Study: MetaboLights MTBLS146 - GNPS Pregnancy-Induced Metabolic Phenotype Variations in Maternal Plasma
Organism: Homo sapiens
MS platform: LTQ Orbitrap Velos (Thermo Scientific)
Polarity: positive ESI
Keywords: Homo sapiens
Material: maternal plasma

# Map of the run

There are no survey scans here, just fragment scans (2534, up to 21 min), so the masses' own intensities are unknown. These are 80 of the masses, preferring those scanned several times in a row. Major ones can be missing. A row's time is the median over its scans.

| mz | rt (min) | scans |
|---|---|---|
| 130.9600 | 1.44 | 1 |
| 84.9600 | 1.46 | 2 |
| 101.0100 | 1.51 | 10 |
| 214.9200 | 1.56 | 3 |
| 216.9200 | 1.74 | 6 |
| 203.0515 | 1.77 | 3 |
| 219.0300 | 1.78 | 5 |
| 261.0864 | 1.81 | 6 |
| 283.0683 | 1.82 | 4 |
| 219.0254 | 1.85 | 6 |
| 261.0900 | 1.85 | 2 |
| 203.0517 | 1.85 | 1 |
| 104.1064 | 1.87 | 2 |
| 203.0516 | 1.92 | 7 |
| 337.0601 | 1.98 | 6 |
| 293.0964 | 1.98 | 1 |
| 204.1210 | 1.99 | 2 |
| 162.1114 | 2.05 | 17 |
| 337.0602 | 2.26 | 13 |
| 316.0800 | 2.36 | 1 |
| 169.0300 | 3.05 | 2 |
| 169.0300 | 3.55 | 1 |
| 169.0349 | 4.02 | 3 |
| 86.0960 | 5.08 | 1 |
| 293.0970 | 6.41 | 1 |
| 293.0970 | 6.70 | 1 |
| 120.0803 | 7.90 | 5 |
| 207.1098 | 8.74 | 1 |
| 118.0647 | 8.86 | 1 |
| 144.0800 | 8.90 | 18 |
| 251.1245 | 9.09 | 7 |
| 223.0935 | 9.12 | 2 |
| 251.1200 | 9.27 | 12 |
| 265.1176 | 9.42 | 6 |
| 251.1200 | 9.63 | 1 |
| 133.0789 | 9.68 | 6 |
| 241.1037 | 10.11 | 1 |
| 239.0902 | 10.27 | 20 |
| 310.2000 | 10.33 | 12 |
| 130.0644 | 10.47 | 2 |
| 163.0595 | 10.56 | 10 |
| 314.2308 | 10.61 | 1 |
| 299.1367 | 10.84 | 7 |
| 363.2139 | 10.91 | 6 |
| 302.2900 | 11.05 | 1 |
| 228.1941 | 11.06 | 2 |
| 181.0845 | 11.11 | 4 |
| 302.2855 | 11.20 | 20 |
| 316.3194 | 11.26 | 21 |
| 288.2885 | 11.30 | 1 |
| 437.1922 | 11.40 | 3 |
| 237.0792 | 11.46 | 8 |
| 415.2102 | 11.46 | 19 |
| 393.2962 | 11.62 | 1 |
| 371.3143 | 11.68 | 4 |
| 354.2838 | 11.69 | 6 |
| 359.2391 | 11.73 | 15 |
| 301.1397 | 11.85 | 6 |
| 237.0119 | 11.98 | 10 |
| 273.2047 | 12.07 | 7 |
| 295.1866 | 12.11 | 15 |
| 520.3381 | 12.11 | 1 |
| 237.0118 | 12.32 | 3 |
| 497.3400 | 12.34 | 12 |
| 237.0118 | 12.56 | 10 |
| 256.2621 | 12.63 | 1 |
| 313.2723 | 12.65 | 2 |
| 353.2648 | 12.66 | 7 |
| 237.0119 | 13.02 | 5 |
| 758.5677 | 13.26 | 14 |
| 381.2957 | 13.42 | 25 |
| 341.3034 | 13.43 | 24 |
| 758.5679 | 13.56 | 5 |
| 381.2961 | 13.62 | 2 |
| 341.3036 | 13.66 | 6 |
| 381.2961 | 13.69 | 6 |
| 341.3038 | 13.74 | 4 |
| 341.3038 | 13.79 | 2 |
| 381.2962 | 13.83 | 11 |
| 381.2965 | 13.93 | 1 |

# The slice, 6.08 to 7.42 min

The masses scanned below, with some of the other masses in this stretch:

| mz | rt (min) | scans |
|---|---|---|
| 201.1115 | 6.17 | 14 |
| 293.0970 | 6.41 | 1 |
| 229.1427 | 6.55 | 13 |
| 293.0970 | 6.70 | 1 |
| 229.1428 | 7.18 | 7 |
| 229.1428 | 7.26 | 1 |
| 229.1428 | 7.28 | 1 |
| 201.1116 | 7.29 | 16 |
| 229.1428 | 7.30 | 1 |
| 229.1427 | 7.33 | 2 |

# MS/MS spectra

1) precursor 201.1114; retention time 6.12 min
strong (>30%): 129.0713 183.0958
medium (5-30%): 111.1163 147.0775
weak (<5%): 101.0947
Ion formula probably C10H17O4+. This scan alone may not settle the call.

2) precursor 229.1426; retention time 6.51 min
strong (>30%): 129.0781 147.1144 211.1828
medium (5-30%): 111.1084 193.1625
Ion formula probably C12H21O4+. This scan alone may not settle the call. Some main peaks are unassigned, so the spectrum may be mixed.

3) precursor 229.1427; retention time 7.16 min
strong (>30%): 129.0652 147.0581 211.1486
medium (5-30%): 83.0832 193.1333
Ion formula probably C12H21O4+. This scan alone may not settle the call. Some main peaks are unassigned, so the spectrum may be mixed.

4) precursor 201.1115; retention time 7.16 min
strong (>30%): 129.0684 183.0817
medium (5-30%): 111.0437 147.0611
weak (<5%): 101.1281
Ion formula probably C10H17O4+. This scan alone may not settle the call.

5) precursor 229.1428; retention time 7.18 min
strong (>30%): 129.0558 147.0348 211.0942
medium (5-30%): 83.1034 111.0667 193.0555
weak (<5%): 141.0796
Ion formula probably C12H21O4+. This scan alone may not settle the call. Some main peaks are unassigned, so the spectrum may be mixed.

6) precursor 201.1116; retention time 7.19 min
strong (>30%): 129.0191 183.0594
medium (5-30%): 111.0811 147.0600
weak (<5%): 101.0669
Ion formula probably C10H17O4+. This scan alone may not settle the call.

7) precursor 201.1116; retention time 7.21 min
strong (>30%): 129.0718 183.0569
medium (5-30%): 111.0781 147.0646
Ion formula probably C10H17O4+. This scan alone may not settle the call. Some main peaks are unassigned, so the spectrum may be mixed.

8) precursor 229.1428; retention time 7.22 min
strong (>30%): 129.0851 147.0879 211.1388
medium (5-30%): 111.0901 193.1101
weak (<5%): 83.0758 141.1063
Ion formula probably C12H21O4+. This scan alone may not settle the call. Some main peaks are unassigned, so the spectrum may be mixed.

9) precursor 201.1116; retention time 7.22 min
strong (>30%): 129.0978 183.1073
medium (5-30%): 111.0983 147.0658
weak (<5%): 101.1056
Ion formula probably C10H17O4+. This scan alone may not settle the call. Some main peaks are unassigned, so the spectrum may be mixed.

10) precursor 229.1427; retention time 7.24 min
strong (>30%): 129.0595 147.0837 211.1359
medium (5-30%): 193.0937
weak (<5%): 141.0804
C12H21O4+; most likely C12H20O4 as [M+H]+. No structure assigned. Some main peaks are unassigned, so the spectrum may be mixed.

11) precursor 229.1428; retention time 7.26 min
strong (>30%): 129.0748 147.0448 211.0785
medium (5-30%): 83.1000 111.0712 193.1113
Composition C12H21O4+; not identified further. This scan alone may not settle the call. Some main peaks are unassigned, so the spectrum may be mixed.

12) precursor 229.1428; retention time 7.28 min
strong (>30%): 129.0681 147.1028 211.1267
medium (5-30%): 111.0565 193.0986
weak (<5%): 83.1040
Ion formula probably C12H21O4+. This scan alone may not settle the call. Some main peaks are unassigned, so the spectrum may be mixed.

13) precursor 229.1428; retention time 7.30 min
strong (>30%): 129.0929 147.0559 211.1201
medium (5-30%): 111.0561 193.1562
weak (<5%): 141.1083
Composition C12H21O4+; not identified further. This scan alone may not settle the call. Some main peaks are unassigned, so the spectrum may be mixed.

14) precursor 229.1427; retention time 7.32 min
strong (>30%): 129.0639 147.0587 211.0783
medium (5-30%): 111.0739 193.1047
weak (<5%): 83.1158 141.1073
Composition C12H21O4+; not identified further. This scan alone may not settle the call. Some main peaks are unassigned, so the spectrum may be mixed.

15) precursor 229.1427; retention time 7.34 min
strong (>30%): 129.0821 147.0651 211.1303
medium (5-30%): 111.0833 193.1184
Composition C12H21O4+; not identified further.

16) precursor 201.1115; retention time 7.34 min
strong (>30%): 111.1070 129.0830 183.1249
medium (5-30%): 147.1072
Ion formula probably C10H17O4+. This scan alone may not settle the call. Some main peaks are unassigned, so the spectrum may be mixed.

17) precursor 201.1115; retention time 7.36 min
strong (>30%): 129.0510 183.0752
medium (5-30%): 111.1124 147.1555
Ion formula probably C10H17O4+. This scan alone may not settle the call. Some main peaks are unassigned, so the spectrum may be mixed.

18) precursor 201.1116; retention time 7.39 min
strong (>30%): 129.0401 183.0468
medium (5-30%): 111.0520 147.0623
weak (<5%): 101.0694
Ion formula probably C10H17O4+. This scan alone may not settle the call. Some main peaks are unassigned, so the spectrum may be mixed.

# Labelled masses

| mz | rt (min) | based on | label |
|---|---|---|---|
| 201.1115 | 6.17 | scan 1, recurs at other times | tentatively C10H17O4+ (perhaps background, or a peak's tail) |
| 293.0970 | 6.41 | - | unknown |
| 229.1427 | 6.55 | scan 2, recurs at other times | tentatively C12H21O4+ (the spectrum may be mixed) (perhaps background, or a peak's tail) |
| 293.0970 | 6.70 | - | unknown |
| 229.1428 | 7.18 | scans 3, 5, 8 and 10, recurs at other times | probably C12H20O4 [M+H]+ (the spectrum may be mixed) (perhaps background, or a peak's tail) |
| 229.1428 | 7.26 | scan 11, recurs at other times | probably C12H21O4+ (the spectrum may be mixed) (perhaps background, or a peak's tail) |
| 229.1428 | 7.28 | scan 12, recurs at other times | tentatively C12H21O4+ (the spectrum may be mixed) (perhaps background, or a peak's tail) |
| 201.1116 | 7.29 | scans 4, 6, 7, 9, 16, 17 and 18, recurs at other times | tentatively C10H17O4+ (perhaps background, or a peak's tail) |
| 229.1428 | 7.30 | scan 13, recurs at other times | probably C12H21O4+ (the spectrum may be mixed) (perhaps background, or a peak's tail) |
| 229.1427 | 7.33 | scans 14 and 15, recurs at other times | probably C12H21O4+ (the spectrum may be mixed) (perhaps background, or a peak's tail) |